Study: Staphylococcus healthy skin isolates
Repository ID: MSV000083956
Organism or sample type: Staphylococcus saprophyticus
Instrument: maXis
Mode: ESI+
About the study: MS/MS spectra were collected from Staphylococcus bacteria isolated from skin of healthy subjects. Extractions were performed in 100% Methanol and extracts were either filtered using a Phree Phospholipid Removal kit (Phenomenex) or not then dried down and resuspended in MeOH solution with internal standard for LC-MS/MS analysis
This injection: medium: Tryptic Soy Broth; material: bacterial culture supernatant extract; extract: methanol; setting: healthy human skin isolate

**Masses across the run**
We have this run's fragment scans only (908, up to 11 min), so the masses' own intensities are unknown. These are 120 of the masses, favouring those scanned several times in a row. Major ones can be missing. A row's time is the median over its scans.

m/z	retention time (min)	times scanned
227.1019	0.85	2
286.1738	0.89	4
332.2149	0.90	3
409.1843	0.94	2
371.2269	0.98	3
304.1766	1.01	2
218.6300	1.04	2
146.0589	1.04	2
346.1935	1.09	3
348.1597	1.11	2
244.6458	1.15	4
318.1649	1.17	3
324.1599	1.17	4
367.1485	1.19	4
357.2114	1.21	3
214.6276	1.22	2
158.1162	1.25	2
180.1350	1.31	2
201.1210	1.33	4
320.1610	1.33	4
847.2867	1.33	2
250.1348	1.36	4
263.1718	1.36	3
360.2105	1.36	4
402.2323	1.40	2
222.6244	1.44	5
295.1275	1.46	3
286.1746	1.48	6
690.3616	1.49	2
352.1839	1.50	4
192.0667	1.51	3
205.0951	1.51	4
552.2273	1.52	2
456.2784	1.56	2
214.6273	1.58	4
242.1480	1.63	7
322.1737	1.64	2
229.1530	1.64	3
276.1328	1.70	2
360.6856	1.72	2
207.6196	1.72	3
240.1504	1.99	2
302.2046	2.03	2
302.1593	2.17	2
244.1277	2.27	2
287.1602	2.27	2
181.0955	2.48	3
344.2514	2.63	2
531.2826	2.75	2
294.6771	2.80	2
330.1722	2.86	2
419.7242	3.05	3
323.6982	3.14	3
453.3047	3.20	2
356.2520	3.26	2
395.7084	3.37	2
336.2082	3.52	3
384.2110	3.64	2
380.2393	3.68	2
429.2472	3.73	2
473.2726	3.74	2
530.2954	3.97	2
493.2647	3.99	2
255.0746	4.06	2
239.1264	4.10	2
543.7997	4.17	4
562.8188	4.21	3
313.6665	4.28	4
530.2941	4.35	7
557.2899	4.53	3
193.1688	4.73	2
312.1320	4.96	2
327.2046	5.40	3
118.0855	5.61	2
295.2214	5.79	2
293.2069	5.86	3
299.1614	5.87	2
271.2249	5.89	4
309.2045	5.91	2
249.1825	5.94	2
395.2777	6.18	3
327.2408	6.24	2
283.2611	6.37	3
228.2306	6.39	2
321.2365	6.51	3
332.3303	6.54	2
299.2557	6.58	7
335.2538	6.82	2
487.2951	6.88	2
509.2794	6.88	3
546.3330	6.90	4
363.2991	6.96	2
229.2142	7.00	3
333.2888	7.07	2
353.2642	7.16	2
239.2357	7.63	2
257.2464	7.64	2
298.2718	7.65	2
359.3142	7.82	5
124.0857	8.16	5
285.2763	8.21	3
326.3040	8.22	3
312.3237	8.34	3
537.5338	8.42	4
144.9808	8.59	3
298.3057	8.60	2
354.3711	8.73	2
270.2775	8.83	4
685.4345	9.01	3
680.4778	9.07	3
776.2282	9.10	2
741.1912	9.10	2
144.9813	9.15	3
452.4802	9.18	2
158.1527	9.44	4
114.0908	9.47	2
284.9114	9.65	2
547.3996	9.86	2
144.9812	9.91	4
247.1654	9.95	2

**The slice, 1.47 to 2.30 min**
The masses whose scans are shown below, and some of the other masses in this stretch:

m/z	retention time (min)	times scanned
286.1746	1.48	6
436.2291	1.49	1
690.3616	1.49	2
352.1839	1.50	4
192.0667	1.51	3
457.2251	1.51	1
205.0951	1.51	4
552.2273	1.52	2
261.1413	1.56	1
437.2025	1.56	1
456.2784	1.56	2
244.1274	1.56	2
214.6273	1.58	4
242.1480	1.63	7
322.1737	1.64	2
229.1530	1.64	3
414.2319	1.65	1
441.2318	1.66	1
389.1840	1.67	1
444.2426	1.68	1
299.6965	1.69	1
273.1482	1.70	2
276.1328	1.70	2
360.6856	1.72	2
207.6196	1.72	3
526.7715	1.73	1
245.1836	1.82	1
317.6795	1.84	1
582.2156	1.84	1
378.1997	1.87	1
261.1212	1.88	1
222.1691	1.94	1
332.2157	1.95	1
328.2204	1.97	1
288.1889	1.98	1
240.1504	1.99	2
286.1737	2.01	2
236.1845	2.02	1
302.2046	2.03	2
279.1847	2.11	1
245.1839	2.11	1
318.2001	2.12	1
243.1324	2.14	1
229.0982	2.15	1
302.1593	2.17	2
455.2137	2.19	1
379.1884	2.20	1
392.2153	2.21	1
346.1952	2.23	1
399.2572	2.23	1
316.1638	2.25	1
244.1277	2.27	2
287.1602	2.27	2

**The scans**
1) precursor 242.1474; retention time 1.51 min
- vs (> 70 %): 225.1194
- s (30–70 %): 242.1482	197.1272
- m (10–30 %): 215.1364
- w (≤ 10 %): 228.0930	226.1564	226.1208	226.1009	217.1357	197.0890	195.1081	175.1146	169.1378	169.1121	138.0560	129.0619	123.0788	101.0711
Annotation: Tentative composition C11H20N3O3+. This scan alone may not settle the call.

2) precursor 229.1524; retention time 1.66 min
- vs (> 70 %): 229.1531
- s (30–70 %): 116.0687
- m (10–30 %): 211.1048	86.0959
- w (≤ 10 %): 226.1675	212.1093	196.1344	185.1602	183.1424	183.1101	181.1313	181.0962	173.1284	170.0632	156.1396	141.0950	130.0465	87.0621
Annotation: Likely formula C11H20N2O3 ([M+H]+, ion C11H21N2O3+). Estimated probability 0.90. Likely class: Carboxylic acids and derivatives. This scan alone may not settle the call.
Fragment ions:
- 86.0959 = C5H12N+
- 116.0687 = C5H10NO2+
- 156.1396 = C9H18NO+
- 173.1284 = C8H17N2O2+
- 181.0962 = C9H13N2O2+
- 181.1313 = C10H17N2O+
- 229.1531 = C11H21N2O3+ (precursor)
Possible structures for C11H20N2O3 [M+H]+ (probability):
- Leucylproline, CC(C)CC(N)C(=O)N1CCCC1C(=O)O 27%
- H-Ile-Pro-OH, CCC(C)C(N)C(=O)N1CCCC1C(=O)O 14%
- something else 59%

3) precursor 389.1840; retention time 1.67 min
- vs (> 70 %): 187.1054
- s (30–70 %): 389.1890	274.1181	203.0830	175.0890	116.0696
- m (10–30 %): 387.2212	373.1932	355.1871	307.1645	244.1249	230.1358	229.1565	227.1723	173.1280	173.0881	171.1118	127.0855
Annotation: Likely formula C16H28N4O5S ([M+H]+, ion C16H29N4O5S+). Estimated probability 0.79.
Fragment ions:
- 116.0696 = C5H10NO2+
- 127.0855 = C6H11N2O+
- 171.1118 = C8H15N2O2+
- 173.1280 = C8H17N2O2+
- 175.0890 = C7H15N2OS+
- 187.1054 = C8H15N2O3+
- 230.1358 = C11H20NO4+
- 274.1181 = C14H16N3O3+
- 307.1645 = C16H23N2O4+
- 389.1890 = C16H29N4O5S+ (precursor)
Possible structures for C16H28N4O5S [M+H]+ (probability):
- CSCCC(NC(=O)C(C)N)C(=O)NC(C)C(=O)N1CCCC1C(=O)O (in silico) 8%
- CSCCC(N)C(=O)NC(C)C(=O)NC(C)C(=O)N1CCCC1C(=O)O (in silico) 3%
- something else 89%

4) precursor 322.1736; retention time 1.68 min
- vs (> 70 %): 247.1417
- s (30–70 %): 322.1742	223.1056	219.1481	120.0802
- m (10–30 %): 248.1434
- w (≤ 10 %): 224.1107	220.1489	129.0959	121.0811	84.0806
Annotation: Likely Val-Phe-Gly, CC(C)C(N)C(=O)NC(Cc1ccccc1)C(=O)NCC(=O)O or a close isomer (C16H23N3O4, [M+H]+). Estimated probability 0.77. Likely class: Polypeptides.
Fragment ions:
- 120.0802 = C8H10N+
- 219.1481 = C13H19N2O+
- 223.1056 = C11H15N2O3+
- 247.1417 = C14H19N2O2+
- 322.1742 = C16H24N3O4+ (precursor)

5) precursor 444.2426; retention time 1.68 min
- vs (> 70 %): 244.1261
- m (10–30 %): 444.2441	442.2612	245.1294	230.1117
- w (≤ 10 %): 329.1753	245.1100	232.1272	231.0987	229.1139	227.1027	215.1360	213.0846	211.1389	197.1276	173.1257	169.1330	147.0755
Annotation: Likely formula C19H33N5O7 ([M+H]+, ion C19H34N5O7+). Estimated probability 0.89.
Fragment ions:
- 147.0755 = C5H11N2O3+
- 169.1330 = C9H17N2O+
- 197.1276 = C10H17N2O2+
- 444.2441 = C19H34N5O7+ (precursor)
Possible structures for C19H33N5O7 [M+H]+ (probability):
- CCC(C)C(NC(=O)C(N)CO)C(=O)N1CCCC1C(=O)NC(CCC(N)=O)C(=O)O (in silico) 9%
- CC(C)CC(NC(=O)C(N)CO)C(=O)N1CCCC1C(=O)NC(CCC(N)=O)C(=O)O (in silico) 6%
- something else 85%

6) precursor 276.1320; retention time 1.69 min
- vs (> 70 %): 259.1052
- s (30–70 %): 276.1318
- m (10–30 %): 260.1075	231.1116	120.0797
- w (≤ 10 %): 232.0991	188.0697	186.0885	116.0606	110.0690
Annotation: Tentatively Cyclo(S-Phe-S-Gln), NC(=O)CCC1NC(=O)C(Cc2ccccc2)NC1=O or a related isomer (C14H17N3O3, [M+H]+). Estimated probability 0.62.
Fragment ions:
- 120.0797 = C8H10N+
- 186.0885 = C7H12N3O3+
- 231.1116 = C13H15N2O2+
- 259.1052 = C14H15N2O3+
- 276.1318 = C14H18N3O3+ (precursor)

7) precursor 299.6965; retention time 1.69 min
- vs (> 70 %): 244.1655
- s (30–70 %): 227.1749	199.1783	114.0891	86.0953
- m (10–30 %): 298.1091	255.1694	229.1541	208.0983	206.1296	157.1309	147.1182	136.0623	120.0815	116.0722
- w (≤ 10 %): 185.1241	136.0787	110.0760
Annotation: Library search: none. No confident formula. Low-mass fragments fit 86.0953 C5H12N+.

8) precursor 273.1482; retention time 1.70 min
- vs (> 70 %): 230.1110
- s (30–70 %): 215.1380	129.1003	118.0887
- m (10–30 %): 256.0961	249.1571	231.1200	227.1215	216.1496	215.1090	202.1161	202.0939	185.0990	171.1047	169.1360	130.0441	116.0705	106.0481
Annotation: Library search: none. No confident formula.

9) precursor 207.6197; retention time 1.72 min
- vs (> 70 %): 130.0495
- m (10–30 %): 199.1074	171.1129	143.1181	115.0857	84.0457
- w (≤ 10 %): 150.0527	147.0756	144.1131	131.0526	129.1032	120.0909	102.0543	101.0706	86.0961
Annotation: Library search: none. No confident formula.

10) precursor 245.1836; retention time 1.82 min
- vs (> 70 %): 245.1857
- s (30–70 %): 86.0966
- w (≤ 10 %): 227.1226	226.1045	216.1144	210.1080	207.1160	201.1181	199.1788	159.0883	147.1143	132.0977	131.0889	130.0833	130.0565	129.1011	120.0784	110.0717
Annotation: Likely formula C12H24N2O3 ([M+H]+, ion C12H25N2O3+). Estimated probability 0.86. Likely class: Carboxylic acids and derivatives.
Fragment ions:
- 86.0966 = C5H12N+
- 129.1011 = C6H13N2O+
- 147.1143 = C6H15N2O2+
- 199.1788 = C11H23N2O+
- 245.1857 = C12H25N2O3+ (precursor)
Possible structures for C12H24N2O3 [M+H]+ (probability):
- Leucylleucine, CC(C)CC(N)C(=O)NC(CC(C)C)C(=O)O 7%
- H-Leu-Ile-OH, CCC(C)C(NC(=O)C(N)CC(C)C)C(=O)O 4%
- something else 89%

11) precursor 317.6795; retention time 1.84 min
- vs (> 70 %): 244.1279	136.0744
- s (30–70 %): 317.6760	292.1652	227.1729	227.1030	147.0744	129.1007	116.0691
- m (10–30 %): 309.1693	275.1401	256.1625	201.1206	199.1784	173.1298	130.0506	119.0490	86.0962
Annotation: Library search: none. No confident formula. Low-mass fragments fit 116.0691 C5H10NO2+, 86.0962 C5H12N+.

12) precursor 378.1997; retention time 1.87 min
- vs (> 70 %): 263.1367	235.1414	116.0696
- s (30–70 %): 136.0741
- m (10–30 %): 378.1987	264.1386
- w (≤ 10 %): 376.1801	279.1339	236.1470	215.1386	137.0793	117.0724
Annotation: Tentatively Val-Tyr-Pro, CC(C)C(N)C(=O)NC(Cc1ccc(O)cc1)C(=O)N1CCCC1C(=O)O or a related isomer (C19H27N3O5, [M+H]+). Estimated probability 0.50.
Fragment ions:
- 116.0696 = C5H10NO2+
- 136.0741 = C8H10NO+
- 263.1367 = C14H19N2O3+
- 279.1339 = C14H19N2O4+
- 378.1987 = C19H28N3O5+ (precursor)
Possible structures for C19H27N3O5 [M+H]+ (probability):
- Val-Tyr-Pro, CC(C)C(N)C(=O)NC(Cc1ccc(O)cc1)C(=O)N1CCCC1C(=O)O 13%
- Tyr-Val-Pro, CC(C)C(NC(=O)C(N)Cc1ccc(O)cc1)C(=O)N1CCCC1C(=O)O 4%
- something else 83%

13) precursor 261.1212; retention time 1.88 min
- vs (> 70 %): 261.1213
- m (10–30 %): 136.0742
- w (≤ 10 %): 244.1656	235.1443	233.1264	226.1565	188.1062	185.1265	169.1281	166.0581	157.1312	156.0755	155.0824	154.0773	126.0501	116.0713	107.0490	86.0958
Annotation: Likely formula C14H16N2O3 ([M+H]+, ion C14H17N2O3+). Estimated probability 0.86.
Fragment ions:
- 86.0958 = C5H12N+
- 107.0490 = C7H7O+
- 116.0713 = C5H10NO2+
- 136.0742 = C8H10NO+
- 155.0824 = C7H11N2O2+
- 188.1062 = C12H14NO+
- 233.1264 = C13H17N2O2+
- 261.1213 = C14H17N2O3+ (precursor)
Possible structures for C14H16N2O3 [M+H]+ (probability):
- cyclo(tyrosyl-prolyl), O=C1NC(Cc2ccc(O)cc2)C(=O)N2CCCC12 35%
- O=C1NC(C2CC2)C(=O)NC1Cc1ccc(O)cc1 9%
- something else 56%

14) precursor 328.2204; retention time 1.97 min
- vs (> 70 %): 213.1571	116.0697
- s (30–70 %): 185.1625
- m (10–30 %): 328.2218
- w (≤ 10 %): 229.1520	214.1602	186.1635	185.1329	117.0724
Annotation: Likely formula C16H29N3O4 ([M+H]+, ion C16H30N3O4+). Estimated probability 0.98.
Fragment ions:
- 116.0697 = C5H10NO2+
- 185.1625 = C10H21N2O+
- 213.1571 = C11H21N2O2+
- 229.1520 = C11H21N2O3+
- 328.2218 = C16H30N3O4+ (precursor)
Possible structures for C16H29N3O4 [M+H]+ (probability):
- Val-Leu-Pro, CC(C)CC(NC(=O)C(N)C(C)C)C(=O)N1CCCC1C(=O)O 29%
- Val-Ile-Pro, CCC(C)C(NC(=O)C(N)C(C)C)C(=O)N1CCCC1C(=O)O 14%
- Ile-Val-Pro, CCC(C)C(N)C(=O)NC(C(=O)N1CCCC1C(=O)O)C(C)C 6%
- Leu-Val-Pro, CC(C)CC(N)C(=O)NC(C(=O)N1CCCC1C(=O)O)C(C)C 5%
- something else 46%

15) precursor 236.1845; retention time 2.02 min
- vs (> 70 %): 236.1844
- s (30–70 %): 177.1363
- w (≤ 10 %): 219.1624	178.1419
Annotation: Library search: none. Candidate ion formulas, none certain: C11H26NO4+, score 0.17.

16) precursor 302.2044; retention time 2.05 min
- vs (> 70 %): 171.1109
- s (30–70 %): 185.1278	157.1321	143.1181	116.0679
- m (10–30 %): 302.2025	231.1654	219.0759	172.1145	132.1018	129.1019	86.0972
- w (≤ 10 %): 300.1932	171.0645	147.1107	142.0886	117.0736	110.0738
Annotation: Likely formula C14H27N3O4 ([M+H]+, ion C14H28N3O4+). This scan alone may not settle the call. Estimated probability 0.91.
Fragment ions:
- 86.0972 = C5H12N+
- 129.1019 = C6H13N2O+
- 132.1018 = C6H14NO2+
- 143.1181 = C7H15N2O+
- 147.1107 = C6H15N2O2+
- 157.1321 = C8H17N2O+
- 171.0645 = C8H11O4+
- 171.1109 = C8H15N2O2+
- 185.1278 = C9H17N2O2+
Possible structures for C14H27N3O4 [M+H]+ (probability):
- Ala-Leu-Val, CC(C)CC(NC(=O)C(C)N)C(=O)NC(C(=O)O)C(C)C 16%
- Ala-Ile-Val, CCC(C)C(NC(=O)C(C)N)C(=O)NC(C(=O)O)C(C)C 8%
- Ala-Val-Leu, CC(C)CC(NC(=O)C(NC(=O)C(C)N)C(C)C)C(=O)O 3%
- something else 73%

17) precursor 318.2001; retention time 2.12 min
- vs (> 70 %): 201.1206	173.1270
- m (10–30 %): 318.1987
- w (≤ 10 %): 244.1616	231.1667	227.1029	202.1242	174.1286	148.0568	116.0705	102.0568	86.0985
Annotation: Likely formula C14H27N3O5 ([M+H]+, ion C14H28N3O5+). This scan alone may not settle the call. Estimated probability 0.93.
Fragment ions:
- 116.0705 = C5H10NO2+
- 173.1270 = C8H17N2O2+
- 318.1987 = C14H28N3O5+ (precursor)

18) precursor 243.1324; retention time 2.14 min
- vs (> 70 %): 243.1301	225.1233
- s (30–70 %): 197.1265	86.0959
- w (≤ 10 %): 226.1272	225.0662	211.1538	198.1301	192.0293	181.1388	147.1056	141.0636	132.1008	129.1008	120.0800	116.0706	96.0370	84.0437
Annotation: C11H18N2O4, [M+H]+: PyroglutamylIsoleucine or an isomer (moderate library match). CCC(C)C(NC(=O)C1CCC(=O)N1)C(=O)O.
Fragment ions:
- 86.0959 = C5H12N+
- 132.1008 = C6H14NO2+
- 197.1265 = C10H17N2O2+
- 225.1233 = C11H17N2O3+

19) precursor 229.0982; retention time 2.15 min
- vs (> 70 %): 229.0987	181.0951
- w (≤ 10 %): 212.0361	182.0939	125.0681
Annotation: Tentatively cyclo(methionylpropyl), CSCCC1NC(=O)C2CCCN2C1=O or a related isomer (C10H16N2O2S, [M+H]+). Estimated probability 0.56.
Fragment ions:
- 181.0951 = C9H13N2O2+
- 229.0987 = C10H17N2O2S+ (precursor)

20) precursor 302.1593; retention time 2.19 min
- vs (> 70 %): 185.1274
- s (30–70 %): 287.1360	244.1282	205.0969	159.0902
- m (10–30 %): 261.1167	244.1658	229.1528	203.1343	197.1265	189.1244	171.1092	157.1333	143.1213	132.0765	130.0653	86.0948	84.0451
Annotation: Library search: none. No confident formula. Low-mass fragments fit 86.0948 C5H12N+, 84.0451 C4H6NO+.

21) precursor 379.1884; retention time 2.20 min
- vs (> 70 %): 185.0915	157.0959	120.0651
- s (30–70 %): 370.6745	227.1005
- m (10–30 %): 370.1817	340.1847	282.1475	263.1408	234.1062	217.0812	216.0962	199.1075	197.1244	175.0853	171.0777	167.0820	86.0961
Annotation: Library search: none. Candidate ion formulas, none certain: C16H31N2O6S+, score 0.09. Low-mass fragments fit 120.0651 C4H10NO3+, 86.0961 C5H12N+.

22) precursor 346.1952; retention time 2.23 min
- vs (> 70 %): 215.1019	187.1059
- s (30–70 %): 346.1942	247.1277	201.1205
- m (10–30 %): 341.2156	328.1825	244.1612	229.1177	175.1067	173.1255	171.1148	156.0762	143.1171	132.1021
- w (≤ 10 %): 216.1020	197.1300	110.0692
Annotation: Tentative composition C15H28N3O6+. Estimated probability 0.57.
Fragment ions:
- 132.1021 = C6H14NO2+
- 143.1171 = C7H15N2O+
- 156.0762 = C6H10N3O2+
- 171.1148 = C13H15+
- 175.1067 = C7H15N2O3+
- 187.1059 = C8H15N2O3+
- 197.1300 = C10H17N2O2+
- 215.1019 = C9H15N2O4+
- 216.1020 = C13H14NO2+
- 229.1177 = C10H17N2O4+
- 247.1277 = C10H19N2O5+
- 328.1825 = C15H26N3O5+
- 346.1942 = C15H28N3O6+ (precursor)

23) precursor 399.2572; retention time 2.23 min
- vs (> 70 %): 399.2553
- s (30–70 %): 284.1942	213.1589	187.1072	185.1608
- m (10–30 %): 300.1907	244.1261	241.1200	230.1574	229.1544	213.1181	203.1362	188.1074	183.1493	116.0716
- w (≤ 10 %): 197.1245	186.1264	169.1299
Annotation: Likely formula C19H34N4O5 ([M+H]+, ion C19H35N4O5+). Estimated probability 0.87. Likely class: Polypeptides. This scan alone may not settle the call.
Fragment ions:
- 116.0716 = C5H10NO2+
- 183.1493 = C10H19N2O+
- 186.1264 = C13H16N+
- 187.1072 = C8H15N2O3+
- 188.1074 = C12H14NO+
- 197.1245 = C5H17N4O4+
- 213.1181 = C5H17N4O5+
- 213.1589 = C11H21N2O2+
- 229.1544 = C11H21N2O3+
- 244.1261 = C10H18N3O4+
- 284.1942 = C14H26N3O3+
- 300.1907 = C14H26N3O4+

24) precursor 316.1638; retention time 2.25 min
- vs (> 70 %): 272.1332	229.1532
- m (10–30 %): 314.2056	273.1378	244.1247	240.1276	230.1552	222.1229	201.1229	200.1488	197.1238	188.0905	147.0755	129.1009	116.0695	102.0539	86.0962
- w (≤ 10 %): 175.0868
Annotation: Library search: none. No confident formula. Low-mass fragments fit 116.0695 C5H10NO2+, 102.0539 C4H8NO2+, 86.0962 C5H12N+.

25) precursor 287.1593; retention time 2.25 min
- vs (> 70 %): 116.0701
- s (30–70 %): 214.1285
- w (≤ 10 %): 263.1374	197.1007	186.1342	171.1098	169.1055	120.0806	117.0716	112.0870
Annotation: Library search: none. Candidate ion formulas, none certain: C13H23N2O5+, score 0.24. Low-mass fragments fit 116.0701 C5H10NO2+.

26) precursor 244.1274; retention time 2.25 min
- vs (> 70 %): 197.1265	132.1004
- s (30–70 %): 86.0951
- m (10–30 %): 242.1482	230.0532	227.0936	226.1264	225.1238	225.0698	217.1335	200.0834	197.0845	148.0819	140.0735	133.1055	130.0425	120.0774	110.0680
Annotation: Tentative composition C10H18N3O4+. This scan alone may not settle the call.

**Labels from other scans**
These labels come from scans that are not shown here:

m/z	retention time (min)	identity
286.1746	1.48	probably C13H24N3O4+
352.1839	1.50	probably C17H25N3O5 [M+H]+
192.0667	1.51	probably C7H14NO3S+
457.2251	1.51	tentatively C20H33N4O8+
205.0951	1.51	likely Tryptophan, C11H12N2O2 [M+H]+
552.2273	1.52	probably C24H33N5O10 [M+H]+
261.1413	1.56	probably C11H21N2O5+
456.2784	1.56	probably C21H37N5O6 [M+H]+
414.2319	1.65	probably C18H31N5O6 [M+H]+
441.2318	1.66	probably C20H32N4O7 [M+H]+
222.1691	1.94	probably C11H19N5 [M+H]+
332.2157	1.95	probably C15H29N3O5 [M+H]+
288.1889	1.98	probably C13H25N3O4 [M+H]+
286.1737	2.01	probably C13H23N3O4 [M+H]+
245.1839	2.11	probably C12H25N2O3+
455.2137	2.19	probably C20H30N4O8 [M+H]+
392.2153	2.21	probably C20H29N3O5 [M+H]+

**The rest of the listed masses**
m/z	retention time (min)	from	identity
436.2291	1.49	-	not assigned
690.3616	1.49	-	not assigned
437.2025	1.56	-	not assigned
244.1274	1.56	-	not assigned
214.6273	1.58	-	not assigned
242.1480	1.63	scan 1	tentatively C11H20N3O3+
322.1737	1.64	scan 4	likely Val-Phe-Gly or an isomer, C16H23N3O4 [M+H]+
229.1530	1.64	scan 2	probably C11H20N2O3 [M+H]+
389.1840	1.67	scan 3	probably C16H28N4O5S [M+H]+
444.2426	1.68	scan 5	probably C19H33N5O7 [M+H]+
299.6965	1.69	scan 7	not assigned
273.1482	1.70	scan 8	not assigned
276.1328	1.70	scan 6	tentatively Cyclo(S-Phe-S-Gln) or an isomer, C14H17N3O3 [M+H]+
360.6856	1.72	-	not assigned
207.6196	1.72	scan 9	not assigned
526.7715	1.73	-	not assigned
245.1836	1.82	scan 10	probably C12H24N2O3 [M+H]+
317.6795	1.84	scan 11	not assigned
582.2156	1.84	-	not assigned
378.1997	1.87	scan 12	tentatively Val-Tyr-Pro or an isomer, C19H27N3O5 [M+H]+
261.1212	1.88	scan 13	probably C14H16N2O3 [M+H]+
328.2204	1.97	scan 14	probably C16H29N3O4 [M+H]+
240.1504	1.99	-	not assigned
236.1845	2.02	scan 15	not assigned
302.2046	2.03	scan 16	probably C14H27N3O4 [M+H]+
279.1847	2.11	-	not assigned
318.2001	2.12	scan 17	probably C14H27N3O5 [M+H]+
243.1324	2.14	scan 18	tentatively PyroglutamylIsoleucine or an isomer, C11H18N2O4 [M+H]+
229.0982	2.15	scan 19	tentatively cyclo(methionylpropyl) or an isomer, C10H16N2O2S [M+H]+
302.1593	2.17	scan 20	not assigned
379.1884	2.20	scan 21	not assigned
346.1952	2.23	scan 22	tentatively C15H28N3O6+
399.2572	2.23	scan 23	probably C19H34N4O5 [M+H]+
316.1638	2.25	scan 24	not assigned
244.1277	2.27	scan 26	tentatively C10H18N3O4+
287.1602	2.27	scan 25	not assigned